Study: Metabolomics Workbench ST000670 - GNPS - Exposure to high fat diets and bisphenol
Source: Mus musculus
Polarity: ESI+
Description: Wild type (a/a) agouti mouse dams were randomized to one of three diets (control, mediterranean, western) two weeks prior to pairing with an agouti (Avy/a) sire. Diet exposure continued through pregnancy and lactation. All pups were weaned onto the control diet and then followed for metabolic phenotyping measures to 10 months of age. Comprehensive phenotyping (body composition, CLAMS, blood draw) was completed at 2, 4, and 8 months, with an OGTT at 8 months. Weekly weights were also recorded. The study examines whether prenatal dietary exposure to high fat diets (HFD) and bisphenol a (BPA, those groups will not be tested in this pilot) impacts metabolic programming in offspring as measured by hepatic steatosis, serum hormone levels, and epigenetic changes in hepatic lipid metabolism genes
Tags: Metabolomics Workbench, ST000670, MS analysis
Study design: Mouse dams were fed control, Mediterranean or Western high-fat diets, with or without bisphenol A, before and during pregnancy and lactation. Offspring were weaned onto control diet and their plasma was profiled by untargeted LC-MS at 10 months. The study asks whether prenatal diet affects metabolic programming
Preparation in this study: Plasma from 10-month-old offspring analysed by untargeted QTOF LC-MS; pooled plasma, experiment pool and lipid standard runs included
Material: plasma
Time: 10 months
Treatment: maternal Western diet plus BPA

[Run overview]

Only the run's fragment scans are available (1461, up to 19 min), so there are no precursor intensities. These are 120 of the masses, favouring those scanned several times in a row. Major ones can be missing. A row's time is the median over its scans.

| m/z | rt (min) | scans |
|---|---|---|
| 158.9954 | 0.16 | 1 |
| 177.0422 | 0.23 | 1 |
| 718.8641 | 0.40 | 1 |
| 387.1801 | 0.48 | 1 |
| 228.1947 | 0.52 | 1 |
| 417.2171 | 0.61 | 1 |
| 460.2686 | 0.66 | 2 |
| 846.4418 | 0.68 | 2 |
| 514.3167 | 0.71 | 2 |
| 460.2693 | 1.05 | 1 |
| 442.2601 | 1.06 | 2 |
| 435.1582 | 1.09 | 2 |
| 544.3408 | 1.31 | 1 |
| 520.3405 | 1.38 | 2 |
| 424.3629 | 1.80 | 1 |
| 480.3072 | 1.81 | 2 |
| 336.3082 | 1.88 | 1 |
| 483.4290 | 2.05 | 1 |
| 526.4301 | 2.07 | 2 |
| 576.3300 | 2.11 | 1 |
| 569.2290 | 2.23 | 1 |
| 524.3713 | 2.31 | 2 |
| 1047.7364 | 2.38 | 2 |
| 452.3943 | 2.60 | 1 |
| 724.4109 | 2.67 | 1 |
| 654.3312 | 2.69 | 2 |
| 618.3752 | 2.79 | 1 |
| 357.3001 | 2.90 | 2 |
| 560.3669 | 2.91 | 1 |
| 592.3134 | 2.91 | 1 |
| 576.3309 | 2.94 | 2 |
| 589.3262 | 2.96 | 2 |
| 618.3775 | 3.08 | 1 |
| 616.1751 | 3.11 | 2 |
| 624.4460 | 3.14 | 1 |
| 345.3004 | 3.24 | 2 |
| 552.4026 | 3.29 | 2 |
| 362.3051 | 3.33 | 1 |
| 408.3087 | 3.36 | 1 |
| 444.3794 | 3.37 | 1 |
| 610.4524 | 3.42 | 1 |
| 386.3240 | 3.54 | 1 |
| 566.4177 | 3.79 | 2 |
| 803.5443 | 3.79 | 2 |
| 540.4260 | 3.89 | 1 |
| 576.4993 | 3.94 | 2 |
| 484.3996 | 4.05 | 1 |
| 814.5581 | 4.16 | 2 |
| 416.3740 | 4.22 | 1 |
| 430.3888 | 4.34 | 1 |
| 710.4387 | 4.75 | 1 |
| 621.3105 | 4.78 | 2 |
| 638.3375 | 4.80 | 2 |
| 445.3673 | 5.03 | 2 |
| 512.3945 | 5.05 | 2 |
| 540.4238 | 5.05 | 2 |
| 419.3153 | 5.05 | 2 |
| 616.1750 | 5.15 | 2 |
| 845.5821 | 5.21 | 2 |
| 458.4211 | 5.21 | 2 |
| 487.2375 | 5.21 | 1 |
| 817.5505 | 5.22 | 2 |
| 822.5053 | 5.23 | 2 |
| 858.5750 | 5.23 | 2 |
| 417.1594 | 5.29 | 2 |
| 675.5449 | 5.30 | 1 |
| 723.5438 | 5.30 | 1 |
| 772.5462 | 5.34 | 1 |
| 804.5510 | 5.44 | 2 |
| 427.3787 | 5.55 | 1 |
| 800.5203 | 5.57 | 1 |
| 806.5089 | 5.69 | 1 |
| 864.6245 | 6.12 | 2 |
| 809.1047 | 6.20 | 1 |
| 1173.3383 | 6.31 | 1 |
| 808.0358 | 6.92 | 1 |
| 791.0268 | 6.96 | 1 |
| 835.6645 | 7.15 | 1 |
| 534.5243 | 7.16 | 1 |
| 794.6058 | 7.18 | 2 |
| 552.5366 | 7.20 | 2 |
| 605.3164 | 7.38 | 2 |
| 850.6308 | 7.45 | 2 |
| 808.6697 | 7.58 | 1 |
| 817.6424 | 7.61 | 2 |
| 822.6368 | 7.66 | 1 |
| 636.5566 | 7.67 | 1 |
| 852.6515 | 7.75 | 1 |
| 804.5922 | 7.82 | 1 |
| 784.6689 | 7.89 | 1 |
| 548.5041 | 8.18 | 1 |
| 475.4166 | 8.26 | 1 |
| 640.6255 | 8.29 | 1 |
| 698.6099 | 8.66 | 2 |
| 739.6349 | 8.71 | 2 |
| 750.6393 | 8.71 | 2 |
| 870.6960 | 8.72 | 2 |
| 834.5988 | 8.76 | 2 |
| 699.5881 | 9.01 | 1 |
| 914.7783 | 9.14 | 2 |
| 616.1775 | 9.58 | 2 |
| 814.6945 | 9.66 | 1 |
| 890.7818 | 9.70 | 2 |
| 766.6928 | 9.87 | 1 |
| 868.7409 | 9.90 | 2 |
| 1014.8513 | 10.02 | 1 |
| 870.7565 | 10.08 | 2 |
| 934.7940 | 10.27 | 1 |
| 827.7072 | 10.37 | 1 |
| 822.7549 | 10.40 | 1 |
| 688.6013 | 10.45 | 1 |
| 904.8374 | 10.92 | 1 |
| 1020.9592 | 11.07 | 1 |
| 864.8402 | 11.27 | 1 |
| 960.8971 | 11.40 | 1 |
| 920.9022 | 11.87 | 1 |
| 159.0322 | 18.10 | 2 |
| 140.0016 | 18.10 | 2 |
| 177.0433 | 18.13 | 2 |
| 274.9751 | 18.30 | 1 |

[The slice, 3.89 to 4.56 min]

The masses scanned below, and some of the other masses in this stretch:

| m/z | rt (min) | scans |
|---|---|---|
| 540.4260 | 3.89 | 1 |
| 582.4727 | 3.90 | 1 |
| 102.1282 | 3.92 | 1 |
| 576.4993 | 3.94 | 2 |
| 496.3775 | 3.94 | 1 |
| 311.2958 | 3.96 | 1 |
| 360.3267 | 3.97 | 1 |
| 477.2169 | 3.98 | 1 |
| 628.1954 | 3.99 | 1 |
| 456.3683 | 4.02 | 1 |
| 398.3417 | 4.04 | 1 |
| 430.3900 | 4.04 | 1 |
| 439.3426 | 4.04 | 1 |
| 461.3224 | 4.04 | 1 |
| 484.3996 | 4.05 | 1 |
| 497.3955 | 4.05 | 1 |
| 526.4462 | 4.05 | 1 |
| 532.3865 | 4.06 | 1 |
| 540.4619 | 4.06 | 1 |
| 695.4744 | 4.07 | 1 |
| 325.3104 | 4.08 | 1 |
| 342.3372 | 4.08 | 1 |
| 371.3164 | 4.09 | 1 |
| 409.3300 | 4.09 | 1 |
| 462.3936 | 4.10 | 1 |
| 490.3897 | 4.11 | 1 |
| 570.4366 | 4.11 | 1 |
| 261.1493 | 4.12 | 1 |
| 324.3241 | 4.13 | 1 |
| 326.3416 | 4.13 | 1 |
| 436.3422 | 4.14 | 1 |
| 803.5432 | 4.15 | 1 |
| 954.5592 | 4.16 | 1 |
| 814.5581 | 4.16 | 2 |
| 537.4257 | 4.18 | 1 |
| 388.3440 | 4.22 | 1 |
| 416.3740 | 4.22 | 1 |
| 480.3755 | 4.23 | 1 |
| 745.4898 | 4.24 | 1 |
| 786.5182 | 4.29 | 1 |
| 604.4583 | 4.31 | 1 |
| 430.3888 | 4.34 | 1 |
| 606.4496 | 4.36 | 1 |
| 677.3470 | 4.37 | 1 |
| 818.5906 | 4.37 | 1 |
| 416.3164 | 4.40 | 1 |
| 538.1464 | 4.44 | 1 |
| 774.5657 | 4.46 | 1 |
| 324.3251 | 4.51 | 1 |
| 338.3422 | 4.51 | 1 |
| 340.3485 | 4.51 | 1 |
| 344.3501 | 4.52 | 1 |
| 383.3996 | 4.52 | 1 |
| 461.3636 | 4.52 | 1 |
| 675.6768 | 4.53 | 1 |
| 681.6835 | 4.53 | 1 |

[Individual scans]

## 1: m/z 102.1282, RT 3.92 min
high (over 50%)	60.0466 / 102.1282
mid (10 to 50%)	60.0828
Best ion formula, uncertain: C6H16N+.

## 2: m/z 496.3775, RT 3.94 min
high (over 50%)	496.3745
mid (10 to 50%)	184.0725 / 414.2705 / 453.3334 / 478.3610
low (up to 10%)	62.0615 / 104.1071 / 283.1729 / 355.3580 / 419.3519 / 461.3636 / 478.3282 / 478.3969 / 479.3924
Ion formula C25H55NO6P+; adduct and structure open. Likely class: Glycerophospholipids.
Peaks: 104.1071 C5H14NO+ | 184.0725 C5H15NO4P+ | 355.3580 C23H47O2+ | 453.3334 C23H50O6P+ (C2H5N lost) | 496.3745 C25H55NO6P+ (precursor)

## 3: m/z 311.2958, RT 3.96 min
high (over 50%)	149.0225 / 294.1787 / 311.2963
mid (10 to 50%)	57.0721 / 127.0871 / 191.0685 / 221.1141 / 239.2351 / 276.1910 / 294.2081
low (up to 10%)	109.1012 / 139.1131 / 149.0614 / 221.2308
Small ions: 109.1012 C8H13+.

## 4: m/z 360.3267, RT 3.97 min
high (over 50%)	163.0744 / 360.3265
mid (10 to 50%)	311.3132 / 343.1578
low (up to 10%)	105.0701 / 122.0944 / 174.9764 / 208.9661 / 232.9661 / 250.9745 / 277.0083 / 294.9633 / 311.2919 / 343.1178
Ion formula C24H42NO+; adduct and structure open. This scan alone may not settle the call. Much of the strong signal is not assigned to this ion.

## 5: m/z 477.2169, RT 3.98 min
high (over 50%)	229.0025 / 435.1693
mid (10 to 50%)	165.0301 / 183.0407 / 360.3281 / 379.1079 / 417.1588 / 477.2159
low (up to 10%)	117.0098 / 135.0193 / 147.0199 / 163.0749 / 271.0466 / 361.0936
Best ion formula, uncertain: C22H39O7P2+. Likely class: Benzene and substituted derivatives.
Peaks: 147.0199 C5H8O3P+ | 229.0025 C5H11O6P2+ | 379.1079 C15H25O7P2+ (C7H14 lost) | 417.1588 C19H31O6P2+ (C3H8O lost) | 435.1693 C19H33O7P2+ (C3H6 lost) | 477.2159 C22H39O7P2+ (precursor)

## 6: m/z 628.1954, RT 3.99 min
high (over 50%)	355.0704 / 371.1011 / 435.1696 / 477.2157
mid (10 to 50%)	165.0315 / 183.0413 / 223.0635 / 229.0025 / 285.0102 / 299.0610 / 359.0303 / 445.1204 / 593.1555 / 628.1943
Reads as siloxane background ion. This scan alone may not settle the call.

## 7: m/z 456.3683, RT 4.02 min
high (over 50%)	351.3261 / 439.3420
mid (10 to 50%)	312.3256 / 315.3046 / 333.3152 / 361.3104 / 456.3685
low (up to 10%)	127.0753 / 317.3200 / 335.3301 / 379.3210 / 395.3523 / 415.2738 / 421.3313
Ion formula C26H50NO5+; adduct and structure open. Likely class: Fatty Acyls.
Peaks: 127.0753 C7H11O2+ | 312.3256 C20H42NO+ | 315.3046 C23H39+ | 317.3200 C23H41+ | 333.3152 C23H41O+ | 335.3301 C23H43O+ | 351.3261 C23H43O2+ | 361.3104 C24H41O2+ | 379.3210 C24H43O3+ (C2H7NO2 lost) | 395.3523 C25H47O3+ (CH3NO2 lost) | 421.3313 C26H45O4+ (H2O + NH3 lost) | 439.3420 C26H47O5+ (NH3 lost) | 456.3685 C26H50NO5+ (precursor)

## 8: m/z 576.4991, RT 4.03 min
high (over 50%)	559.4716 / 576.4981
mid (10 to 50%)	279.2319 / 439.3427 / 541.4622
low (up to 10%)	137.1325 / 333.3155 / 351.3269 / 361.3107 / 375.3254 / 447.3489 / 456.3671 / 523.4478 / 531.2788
Ion C36H66NO4+, likely [M+NH4]+ of C36H62O4; structure open.
Peaks: 279.2319 C18H31O2+ | 333.3155 C23H41O+ | 351.3269 C23H43O2+ | 541.4622 C36H61O3+ (H2O + NH3 lost) | 559.4716 C36H63O4+ (NH3 lost) | 576.4981 C36H66NO4+ (precursor)

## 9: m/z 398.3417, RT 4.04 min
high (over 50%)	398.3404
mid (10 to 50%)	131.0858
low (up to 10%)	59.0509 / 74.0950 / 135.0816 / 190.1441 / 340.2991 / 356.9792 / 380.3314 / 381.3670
Tentatively Solanidine, CC1CCC2C(C)C3C(CC4C5CC=C6CC(O)CCC6(C)C5CCC43C)N2C1 (C27H43NO, [M+H]+). This scan alone may not settle the call.
Chance of each structure for C27H43NO [M+H]+: Solanidine, CC1CCC2C(C)C3C(CC4C5CC=C6CC(O)CCC6(C)C5CCC43C)N2C1, p=0.59 | CC1CCC2C(C)C3CCC4C5CC=C6CC(O)CCC6(C)C5CCC34CN2C1, p=0.05 | CC1CCC2C(C)C3CCC4C(CC5C4CCC4CC(=O)CCC45C)C3CN2C1 (in silico), p=0.05 | not listed, p=0.31
Peaks: 131.0858 C10H11+ | 340.2991 C24H38N+ (C3H6O lost) | 380.3314 C27H42N+ (H2O lost) | 398.3404 C27H44NO+ (precursor)

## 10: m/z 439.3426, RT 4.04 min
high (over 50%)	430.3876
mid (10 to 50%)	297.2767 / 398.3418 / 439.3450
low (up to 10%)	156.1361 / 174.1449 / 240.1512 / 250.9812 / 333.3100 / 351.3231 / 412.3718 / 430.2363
Ion formula C26H47O5+; adduct and structure open. Another ion of the same compound would help confirm this. Much of the strong signal is not assigned to this ion.

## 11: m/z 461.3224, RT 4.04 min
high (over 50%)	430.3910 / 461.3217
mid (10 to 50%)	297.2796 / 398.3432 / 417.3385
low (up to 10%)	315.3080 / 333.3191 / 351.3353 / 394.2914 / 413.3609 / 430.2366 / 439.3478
Ion formula C26H46NaO5+; adduct and structure open. Another ion of the same compound would help confirm this. Much of the strong signal is not assigned to this ion.

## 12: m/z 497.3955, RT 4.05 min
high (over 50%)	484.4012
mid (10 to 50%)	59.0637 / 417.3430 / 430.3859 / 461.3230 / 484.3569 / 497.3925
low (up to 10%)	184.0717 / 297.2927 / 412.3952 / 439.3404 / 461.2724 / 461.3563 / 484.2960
Ion formula C28H53N2O5+; adduct and structure open. Another ion of the same compound would help confirm this. Much of the strong signal is not assigned to this ion.

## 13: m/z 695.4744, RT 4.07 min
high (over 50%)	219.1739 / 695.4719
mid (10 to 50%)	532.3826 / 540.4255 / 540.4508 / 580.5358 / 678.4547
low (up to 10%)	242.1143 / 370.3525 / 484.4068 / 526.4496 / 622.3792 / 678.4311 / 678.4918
Best ion formula, uncertain: C40H63N4O6+.
Peaks: 219.1739 C15H23O+ | 242.1143 C10H16N3O4+ | 532.3826 C38H48N2+• | 540.4255 C31H58NO6+ | 540.4508 C34H58N3O2+ | 695.4719 C40H63N4O6+ (precursor)

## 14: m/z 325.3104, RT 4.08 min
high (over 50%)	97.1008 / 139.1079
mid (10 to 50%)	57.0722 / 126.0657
Best ion formula, uncertain: C21H41O2+.

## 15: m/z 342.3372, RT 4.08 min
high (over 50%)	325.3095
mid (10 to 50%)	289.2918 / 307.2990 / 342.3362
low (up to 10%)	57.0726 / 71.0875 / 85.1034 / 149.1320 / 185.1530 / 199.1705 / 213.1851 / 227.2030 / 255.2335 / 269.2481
Ion formula C21H44NO2+; adduct and structure open.
Peaks: 149.1320 C11H17+ | 185.1530 C11H21O2+ | 199.1705 C12H23O2+ | 213.1851 C13H25O2+ | 255.2335 C16H31O2+ (C5H13N lost) | 269.2481 C17H33O2+ (C4H11N lost) | 307.2990 C21H39O+ (H2O + NH3 lost) | 325.3095 C21H41O2+ (NH3 lost) | 342.3362 C21H44NO2+ (precursor)

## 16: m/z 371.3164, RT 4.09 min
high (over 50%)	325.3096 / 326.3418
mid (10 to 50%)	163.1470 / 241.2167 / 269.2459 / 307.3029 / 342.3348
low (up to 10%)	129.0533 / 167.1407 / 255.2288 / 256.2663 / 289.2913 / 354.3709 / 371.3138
Best ion formula, uncertain: C22H43O4+. This scan alone may not settle the call.

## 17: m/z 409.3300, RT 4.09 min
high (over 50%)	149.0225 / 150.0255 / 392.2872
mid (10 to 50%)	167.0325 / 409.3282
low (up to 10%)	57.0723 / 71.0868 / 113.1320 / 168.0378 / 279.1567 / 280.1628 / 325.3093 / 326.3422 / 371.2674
Best ion formula, uncertain: C23H46NaO4+. Another ion of the same compound would help confirm this.

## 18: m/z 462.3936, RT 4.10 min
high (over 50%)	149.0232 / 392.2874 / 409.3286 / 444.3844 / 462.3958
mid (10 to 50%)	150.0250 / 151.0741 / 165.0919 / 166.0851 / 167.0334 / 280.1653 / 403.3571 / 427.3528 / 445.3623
Best ion formula, uncertain: C29H52NO3+. This scan alone may not settle the call.

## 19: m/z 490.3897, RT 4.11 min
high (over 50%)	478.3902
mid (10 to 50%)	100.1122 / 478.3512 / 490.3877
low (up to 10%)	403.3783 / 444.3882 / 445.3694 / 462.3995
Candidate ion formulas, none certain: C30H52NO4+, score 0.84. Top candidate: [M+H]+ of C30H51NO4. Assuming C30H52NO4+: assigned ions: 445.3694 C29H49O3+, 100.1122 C6H14N+.

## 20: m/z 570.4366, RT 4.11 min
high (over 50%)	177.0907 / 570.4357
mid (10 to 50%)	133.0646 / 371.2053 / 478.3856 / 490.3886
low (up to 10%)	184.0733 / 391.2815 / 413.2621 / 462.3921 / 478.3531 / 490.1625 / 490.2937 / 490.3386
Candidate ion formulas, none certain: C32H60NO7+, score 0.46.

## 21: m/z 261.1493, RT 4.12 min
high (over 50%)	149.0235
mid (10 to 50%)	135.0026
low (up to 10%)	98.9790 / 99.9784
Best ion formula, uncertain: C16H21O3+. Likely class: Benzene and substituted derivatives.
Chance of each structure for C16H22O4 [M+H-H2O]+: Dibutyl phthalate, CCCCOC(=O)c1ccccc1C(=O)OCCCC, p=0.10 | not listed, p=0.90
Peaks: 149.0235 C8H5O3+

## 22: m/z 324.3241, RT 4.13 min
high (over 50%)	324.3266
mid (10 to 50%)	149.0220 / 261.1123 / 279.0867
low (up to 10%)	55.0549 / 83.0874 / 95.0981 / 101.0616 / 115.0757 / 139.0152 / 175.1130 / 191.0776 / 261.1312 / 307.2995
Small ions: 115.0757 C6H11O2+, 55.0549 C4H7+.

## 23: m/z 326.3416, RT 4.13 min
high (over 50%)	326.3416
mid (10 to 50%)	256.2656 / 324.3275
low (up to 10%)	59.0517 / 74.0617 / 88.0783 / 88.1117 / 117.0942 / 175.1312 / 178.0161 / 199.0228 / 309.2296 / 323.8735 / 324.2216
Best ion formula, uncertain: C21H44NO+. May be an in-source fragment.

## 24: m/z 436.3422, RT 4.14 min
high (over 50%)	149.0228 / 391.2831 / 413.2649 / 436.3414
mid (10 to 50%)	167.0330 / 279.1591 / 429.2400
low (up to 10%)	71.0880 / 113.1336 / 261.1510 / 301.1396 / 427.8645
Ion C26H46NO4+, likely [M+NH4]+ of C26H42O4; structure open. Likely class: Benzene and substituted derivatives. This scan alone may not settle the call.
Peaks: 149.0228 C8H5O3+ | 167.0330 C8H7O4+ | 279.1591 C16H23O4+ | 391.2831 C24H39O4+ (C2H7N lost) | 436.3414 C26H46NO4+ (precursor)

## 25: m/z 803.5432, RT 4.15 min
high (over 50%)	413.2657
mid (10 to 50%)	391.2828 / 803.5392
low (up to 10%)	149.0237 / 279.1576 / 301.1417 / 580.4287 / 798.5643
Best ion formula, uncertain: C48H76NaO8+. Likely class: Benzene and substituted derivatives.
Peaks: 413.2657 C24H38NaO4+ | 803.5392 C48H76NaO8+ (precursor)

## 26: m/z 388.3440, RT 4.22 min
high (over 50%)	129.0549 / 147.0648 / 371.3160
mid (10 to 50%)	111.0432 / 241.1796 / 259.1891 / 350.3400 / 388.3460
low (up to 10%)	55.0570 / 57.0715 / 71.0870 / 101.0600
Likely Di(2-ethylhexyl) adipate, CCCCC(CC)COC(=O)CCCCC(=O)OCC(CC)CCCC (C22H42O4, [M+NH4]+). Likely class: Fatty Acyls.
Chance of each structure for C22H42O4 [M+NH4]+: Di(2-ethylhexyl) adipate, CCCCC(CC)COC(=O)CCCCC(=O)OCC(CC)CCCC, p=0.84 | Dioctyl adipate, CCCCCCCCOC(=O)CCCCC(=O)OCCCCCCCC, p=0.07 | not listed, p=0.09
Peaks: 101.0600 C5H9O2+ | 111.0432 C6H7O2+ | 129.0549 C6H9O3+ | 147.0648 C6H11O4+ | 259.1891 C14H27O4+ from *OC(=O)CCCCC(=O)OCC(CC)CCCC | 371.3160 C22H43O4+ (NH3 lost) | 388.3460 C22H46NO4+ (precursor)

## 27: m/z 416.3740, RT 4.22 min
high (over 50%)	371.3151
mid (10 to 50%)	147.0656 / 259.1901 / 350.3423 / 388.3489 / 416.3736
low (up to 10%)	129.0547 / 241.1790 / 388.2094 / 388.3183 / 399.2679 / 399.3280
Best ion formula, uncertain: C24H50NO4+. Likely class: Fatty Acyls.
Peaks: 147.0656 C6H11O4+ | 259.1901 C14H27O4+ | 350.3423 C23H44NO+ | 371.3151 C22H43O4+ (C2H7N lost) | 416.3736 C24H50NO4+ (precursor)

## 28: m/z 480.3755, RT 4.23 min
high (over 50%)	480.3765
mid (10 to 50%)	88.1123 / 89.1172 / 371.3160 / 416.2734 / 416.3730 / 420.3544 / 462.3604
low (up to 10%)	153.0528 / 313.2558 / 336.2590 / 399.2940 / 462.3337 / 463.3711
Neutral losses: C2H4O2 to 420.3544. Small ions: 88.1123 C5H14N+.

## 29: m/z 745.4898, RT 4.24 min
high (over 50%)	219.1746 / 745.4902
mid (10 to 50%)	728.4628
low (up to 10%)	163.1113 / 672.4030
Tentatively CC(C)(C)c1cc(Cn2c(=O)n(Cc3cc(C(C)(C)C)c(O)c(C(C)(C)C)c3)c(=O)n(Cc3cc(C(C)(C)C)c(O)c(C(C)(C)C)c3)c2=O)ccc1O (C44H61N3O6, [M+NH4]+). Likely class: Benzene and substituted derivatives.
Chance of each structure for C44H61N3O6 [M+NH4]+: CC(C)(C)c1cc(Cn2c(=O)n(Cc3cc(C(C)(C)C)c(O)c(C(C)(C)C)c3)c(=O)n(Cc3cc(C(C)(C)C)c(O)c(C(C)(C)C)c3)c2=O)ccc1O, p=0.67 | not listed, p=0.33
Peaks: 219.1746 C15H23O+ | 728.4628 C44H62N3O6+ (NH3 lost) | 745.4902 C44H65N4O6+ (precursor)

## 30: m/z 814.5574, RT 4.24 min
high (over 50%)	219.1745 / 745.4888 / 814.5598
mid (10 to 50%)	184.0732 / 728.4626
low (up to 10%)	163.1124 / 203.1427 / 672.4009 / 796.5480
Ion C44H81NO10P+, likely [M+H]+ of C44H80NO10P; structure open. Likely class: Glycerophospholipids. This scan alone may not settle the call.
Peaks: 184.0732 C5H15NO4P+ | 219.1745 C15H23O+ | 728.4626 C39H69O10P+• | 745.4888 C39H72NO10P+• | 796.5480 C44H79NO9P+ (H2O lost) | 814.5598 C44H81NO10P+ (precursor)

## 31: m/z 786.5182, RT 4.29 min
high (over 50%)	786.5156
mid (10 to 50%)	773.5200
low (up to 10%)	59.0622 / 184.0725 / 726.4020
Best ion formula, uncertain: C46H68N5O6+. Another ion of the same compound would help confirm this.

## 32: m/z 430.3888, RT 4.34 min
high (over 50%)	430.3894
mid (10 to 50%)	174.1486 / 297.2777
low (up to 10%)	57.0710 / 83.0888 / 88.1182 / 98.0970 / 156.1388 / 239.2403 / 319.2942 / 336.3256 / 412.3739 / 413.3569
Ion C25H52NO4+, likely [M+H]+ of C25H51NO4; structure open. Likely class: Fatty Acyls.
Chance of each structure for C25H51NO4 [M+H]+: CCCCCCCCCCCCCCCC(=O)OC(C)CN(CC(C)O)CC(C)O (in silico), p=0.17 | not listed, p=0.83
Peaks: 156.1388 C9H18NO+ | 174.1486 C9H20NO2+ | 297.2777 C19H37O2+ | 336.3256 C22H42NO+ | 430.3894 C25H52NO4+ (precursor)

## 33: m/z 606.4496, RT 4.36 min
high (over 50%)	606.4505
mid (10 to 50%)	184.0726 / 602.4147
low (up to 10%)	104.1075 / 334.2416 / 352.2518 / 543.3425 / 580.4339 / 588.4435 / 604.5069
[M+H]+ of LPC 24:1, C32H64NO7P (rule-based lipid annotation). Double-bond position and branching are not determined.
Peaks: 104.1075 C5H14NO+ | 184.0726 C5H15NO4P+ | 580.4339 C30H63NO7P+ (C2H2 lost) | 606.4505 C32H65NO7P+ (precursor)

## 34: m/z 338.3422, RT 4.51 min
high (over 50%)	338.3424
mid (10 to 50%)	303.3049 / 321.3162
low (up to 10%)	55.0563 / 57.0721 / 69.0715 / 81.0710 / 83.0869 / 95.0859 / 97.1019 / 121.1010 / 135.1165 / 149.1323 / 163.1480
Ion formula C22H44NO+; adduct and structure open. Likely class: Fatty Acyls.
Peaks: 95.0859 C7H11+ | 97.1019 C7H13+ | 121.1010 C9H13+ | 135.1165 C10H15+ | 149.1323 C11H17+ | 163.1480 C12H19+ | 303.3049 C22H39+ (H2O + NH3 lost) | 321.3162 C22H41O+ (NH3 lost) | 338.3424 C22H44NO+ (precursor)

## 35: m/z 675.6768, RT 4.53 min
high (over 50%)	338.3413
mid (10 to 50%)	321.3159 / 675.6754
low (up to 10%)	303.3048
Ion formula C44H87N2O2+; adduct and structure open. Likely class: Fatty Acyls.
Peaks: 303.3048 C22H39+ | 321.3159 C22H41O+ | 338.3413 C22H44NO+ | 675.6754 C44H87N2O2+ (precursor)

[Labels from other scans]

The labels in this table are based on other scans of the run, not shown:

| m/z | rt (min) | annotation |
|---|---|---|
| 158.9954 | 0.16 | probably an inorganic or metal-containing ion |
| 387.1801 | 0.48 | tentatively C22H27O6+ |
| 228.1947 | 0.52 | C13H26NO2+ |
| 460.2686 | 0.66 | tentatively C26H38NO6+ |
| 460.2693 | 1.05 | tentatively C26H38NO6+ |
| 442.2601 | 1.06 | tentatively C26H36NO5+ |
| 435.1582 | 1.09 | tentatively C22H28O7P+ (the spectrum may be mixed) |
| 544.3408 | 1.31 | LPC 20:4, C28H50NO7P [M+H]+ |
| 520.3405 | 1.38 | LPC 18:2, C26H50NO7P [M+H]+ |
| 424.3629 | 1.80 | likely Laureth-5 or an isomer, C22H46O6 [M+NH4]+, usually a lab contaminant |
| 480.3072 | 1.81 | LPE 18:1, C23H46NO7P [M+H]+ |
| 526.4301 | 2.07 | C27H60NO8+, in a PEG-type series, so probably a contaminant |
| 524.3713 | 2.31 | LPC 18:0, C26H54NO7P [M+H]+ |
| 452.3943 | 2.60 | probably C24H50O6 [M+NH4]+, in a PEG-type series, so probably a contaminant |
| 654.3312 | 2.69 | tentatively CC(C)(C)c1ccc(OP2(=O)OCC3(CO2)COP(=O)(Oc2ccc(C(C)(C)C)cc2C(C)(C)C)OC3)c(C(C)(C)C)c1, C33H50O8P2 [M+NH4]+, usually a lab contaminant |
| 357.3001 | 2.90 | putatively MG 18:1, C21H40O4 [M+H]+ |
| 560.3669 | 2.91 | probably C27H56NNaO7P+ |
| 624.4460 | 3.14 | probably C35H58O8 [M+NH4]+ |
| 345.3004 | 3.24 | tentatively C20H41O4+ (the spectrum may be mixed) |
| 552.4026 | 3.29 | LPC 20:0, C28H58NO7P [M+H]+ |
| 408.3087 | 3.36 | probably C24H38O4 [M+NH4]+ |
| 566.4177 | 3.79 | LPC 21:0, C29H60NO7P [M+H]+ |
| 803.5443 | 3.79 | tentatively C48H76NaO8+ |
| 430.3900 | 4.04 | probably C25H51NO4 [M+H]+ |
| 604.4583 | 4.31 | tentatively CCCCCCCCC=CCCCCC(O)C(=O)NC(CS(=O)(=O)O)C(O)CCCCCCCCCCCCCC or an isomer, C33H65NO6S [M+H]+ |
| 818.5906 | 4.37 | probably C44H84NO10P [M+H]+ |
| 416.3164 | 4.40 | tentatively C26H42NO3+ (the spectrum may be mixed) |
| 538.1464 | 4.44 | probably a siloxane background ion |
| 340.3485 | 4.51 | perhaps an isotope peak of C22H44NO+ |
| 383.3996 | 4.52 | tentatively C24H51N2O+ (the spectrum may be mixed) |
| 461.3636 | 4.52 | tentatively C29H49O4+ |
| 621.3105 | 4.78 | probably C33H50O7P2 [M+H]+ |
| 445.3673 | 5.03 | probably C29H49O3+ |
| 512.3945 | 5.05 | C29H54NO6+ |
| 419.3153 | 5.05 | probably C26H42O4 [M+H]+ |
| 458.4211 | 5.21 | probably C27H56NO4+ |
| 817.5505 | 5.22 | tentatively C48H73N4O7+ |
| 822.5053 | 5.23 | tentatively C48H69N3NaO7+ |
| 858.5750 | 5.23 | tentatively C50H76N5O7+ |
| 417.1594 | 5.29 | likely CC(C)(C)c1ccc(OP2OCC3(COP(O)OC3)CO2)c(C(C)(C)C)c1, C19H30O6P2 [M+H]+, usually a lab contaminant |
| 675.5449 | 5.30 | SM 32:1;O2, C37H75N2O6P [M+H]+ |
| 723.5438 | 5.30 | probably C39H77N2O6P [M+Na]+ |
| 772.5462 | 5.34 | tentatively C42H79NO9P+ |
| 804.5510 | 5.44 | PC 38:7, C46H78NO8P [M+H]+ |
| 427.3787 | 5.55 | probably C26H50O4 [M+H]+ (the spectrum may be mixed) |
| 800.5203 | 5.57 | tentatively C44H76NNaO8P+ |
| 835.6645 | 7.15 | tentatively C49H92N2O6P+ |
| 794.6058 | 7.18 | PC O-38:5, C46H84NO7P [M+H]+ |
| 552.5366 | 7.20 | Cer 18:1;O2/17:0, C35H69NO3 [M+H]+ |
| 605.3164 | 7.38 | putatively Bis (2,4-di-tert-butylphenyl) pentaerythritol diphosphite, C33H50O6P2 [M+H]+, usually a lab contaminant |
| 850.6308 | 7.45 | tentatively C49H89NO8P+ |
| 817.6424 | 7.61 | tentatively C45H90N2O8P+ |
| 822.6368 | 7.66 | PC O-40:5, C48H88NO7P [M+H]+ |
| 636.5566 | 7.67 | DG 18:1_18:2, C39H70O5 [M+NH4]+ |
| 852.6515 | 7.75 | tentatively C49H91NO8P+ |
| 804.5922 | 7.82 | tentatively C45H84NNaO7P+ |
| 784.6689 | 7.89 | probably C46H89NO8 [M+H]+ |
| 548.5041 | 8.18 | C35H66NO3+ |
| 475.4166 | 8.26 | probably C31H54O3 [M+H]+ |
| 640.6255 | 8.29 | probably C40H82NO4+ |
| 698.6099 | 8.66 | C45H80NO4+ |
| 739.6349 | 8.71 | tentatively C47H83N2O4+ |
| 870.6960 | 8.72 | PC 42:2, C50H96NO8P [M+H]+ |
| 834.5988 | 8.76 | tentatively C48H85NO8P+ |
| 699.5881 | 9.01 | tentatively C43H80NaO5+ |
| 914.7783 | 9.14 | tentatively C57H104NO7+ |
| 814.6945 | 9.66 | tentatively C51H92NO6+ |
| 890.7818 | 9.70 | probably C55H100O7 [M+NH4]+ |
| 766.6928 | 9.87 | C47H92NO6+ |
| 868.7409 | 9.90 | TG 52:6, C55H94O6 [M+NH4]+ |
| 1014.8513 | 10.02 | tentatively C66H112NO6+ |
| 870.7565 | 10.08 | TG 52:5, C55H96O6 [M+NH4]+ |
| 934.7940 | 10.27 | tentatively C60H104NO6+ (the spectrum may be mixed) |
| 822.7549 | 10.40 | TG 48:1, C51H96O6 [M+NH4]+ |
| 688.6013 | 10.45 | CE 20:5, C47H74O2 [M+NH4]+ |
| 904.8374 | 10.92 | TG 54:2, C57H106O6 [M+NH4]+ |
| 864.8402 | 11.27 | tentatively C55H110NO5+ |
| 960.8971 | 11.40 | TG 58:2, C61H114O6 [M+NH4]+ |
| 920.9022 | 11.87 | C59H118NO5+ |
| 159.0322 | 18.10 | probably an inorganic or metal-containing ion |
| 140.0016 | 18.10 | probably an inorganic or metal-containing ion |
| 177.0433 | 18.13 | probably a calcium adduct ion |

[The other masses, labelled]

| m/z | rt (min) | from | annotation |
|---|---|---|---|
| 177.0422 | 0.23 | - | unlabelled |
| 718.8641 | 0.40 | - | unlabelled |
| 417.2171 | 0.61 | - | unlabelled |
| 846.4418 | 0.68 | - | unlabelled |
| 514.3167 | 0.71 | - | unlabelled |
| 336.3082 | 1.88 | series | probably a PEG-type polymer or detergent, in a series 44.026 Da apart in neutral mass |
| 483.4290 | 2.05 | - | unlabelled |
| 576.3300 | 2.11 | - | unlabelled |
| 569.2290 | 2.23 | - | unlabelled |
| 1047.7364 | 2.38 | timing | probably [2M+H]+ of the molecule that gives 524.3713 (LPC 18:0) |
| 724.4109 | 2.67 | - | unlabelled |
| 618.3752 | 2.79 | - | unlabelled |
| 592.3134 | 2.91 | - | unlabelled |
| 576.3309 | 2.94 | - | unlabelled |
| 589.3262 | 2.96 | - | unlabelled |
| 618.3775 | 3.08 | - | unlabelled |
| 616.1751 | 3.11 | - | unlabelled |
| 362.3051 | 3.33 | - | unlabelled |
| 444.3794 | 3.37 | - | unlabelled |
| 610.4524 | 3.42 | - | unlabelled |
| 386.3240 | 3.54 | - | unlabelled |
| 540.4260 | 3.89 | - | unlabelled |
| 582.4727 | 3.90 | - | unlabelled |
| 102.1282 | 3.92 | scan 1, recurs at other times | tentatively C6H16N+ (perhaps background, or a peak's tail) |
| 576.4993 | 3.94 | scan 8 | probably C36H62O4 [M+NH4]+ |
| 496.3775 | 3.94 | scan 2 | C25H55NO6P+ |
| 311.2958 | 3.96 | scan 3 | unlabelled |
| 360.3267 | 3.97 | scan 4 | probably C24H42NO+ (the spectrum may be mixed) |
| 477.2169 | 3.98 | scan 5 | tentatively C22H39O7P2+ |
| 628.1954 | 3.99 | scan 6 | probably a siloxane background ion |
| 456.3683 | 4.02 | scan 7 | C26H50NO5+ |
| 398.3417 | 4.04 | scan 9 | tentatively Solanidine, C27H43NO [M+H]+ |
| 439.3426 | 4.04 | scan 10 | probably C26H47O5+ (the spectrum may be mixed) |
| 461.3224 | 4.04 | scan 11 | probably C26H46NaO5+ (the spectrum may be mixed) |
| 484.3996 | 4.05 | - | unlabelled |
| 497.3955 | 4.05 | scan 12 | probably C28H53N2O5+ (the spectrum may be mixed) |
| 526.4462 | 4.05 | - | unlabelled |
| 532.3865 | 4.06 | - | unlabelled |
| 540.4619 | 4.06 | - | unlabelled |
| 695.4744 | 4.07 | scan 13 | tentatively C40H63N4O6+ |
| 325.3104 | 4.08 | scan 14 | tentatively C21H41O2+ |
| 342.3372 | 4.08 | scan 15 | C21H44NO2+ |
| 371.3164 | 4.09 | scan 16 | tentatively C22H43O4+ |
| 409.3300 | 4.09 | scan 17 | tentatively C23H46NaO4+ |
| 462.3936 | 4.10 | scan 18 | tentatively C29H52NO3+ |
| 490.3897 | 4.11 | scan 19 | unlabelled |
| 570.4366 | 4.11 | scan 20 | unlabelled |
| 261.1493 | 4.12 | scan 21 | tentatively C16H21O3+ |
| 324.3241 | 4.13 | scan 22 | unlabelled |
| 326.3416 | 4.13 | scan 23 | tentatively C21H44NO+ |
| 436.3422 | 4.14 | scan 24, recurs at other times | probably C26H42O4 [M+NH4]+ (perhaps background, or a peak's tail) |
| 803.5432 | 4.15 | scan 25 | tentatively C48H76NaO8+ |
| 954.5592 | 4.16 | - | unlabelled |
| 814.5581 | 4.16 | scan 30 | probably C44H80NO10P [M+H]+ |
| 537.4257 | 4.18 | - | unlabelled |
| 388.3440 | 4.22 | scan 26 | likely Di(2-ethylhexyl) adipate, C22H42O4 [M+NH4]+, usually a lab contaminant |
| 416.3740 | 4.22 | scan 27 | tentatively C24H50NO4+ |
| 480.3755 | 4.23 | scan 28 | unlabelled |
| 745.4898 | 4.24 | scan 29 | tentatively CC(C)(C)c1cc(Cn2c(=O)n(Cc3cc(C(C)(C)C)c(O)c(C(C)(C)C)c3)c(=O)n(Cc3cc(C(C)(C)C)c(O)c(C(C)(C)C)c3)c2=O)ccc1O, C44H61N3O6 [M+NH4]+, usually a lab contaminant |
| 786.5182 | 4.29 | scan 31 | tentatively C46H68N5O6+ |
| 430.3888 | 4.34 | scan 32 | probably C25H51NO4 [M+H]+ |
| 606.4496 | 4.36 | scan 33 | LPC 24:1, C32H64NO7P [M+H]+ |
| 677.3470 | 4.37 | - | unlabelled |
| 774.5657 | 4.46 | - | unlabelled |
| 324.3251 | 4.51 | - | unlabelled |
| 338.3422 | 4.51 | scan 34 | C22H44NO+ |
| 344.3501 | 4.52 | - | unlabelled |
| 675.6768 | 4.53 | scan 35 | C44H87N2O2+ |
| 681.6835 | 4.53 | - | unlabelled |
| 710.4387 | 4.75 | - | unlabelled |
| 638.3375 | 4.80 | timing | probably [M+NH4]+ of the molecule that gives 621.3105 (C33H50O7P2) |
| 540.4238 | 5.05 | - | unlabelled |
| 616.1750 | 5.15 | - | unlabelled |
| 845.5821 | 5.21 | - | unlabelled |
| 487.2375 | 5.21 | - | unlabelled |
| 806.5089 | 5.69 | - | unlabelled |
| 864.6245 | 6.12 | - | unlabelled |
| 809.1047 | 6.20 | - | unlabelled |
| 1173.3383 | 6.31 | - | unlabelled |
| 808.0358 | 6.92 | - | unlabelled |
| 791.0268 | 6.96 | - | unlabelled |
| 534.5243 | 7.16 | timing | probably [M+H-H2O]+ of the molecule that gives 552.5366 (Cer 18:1;O2/17:0) |
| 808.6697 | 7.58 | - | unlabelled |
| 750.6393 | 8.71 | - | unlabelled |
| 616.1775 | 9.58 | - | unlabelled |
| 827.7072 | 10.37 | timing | probably [M+Na]+ of the molecule that gives 822.7549 (TG 48:1) |
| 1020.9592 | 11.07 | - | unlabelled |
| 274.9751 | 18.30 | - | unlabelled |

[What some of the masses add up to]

- At 2.31 min, 2 masses probably come from one molecule, LPC 18:0 (C26H54NO7P): 524.3713 [M+H]+ and 1047.7364 [2M+H]+.
- At 4.78 min, 2 masses probably come from one molecule, C33H50O7P2: 621.3105 [M+H]+ and 638.3375 [M+NH4]+.
- At 7.20 min, 2 masses probably come from one molecule, Cer 18:1;O2/17:0 (C35H69NO3): 552.5366 [M+H]+ and 534.5243 [M+H-H2O]+.
- At 10.40 min, 2 masses probably come from one molecule, TG 48:1 (C51H96O6): 822.7549 [M+NH4]+ and 827.7072 [M+Na]+.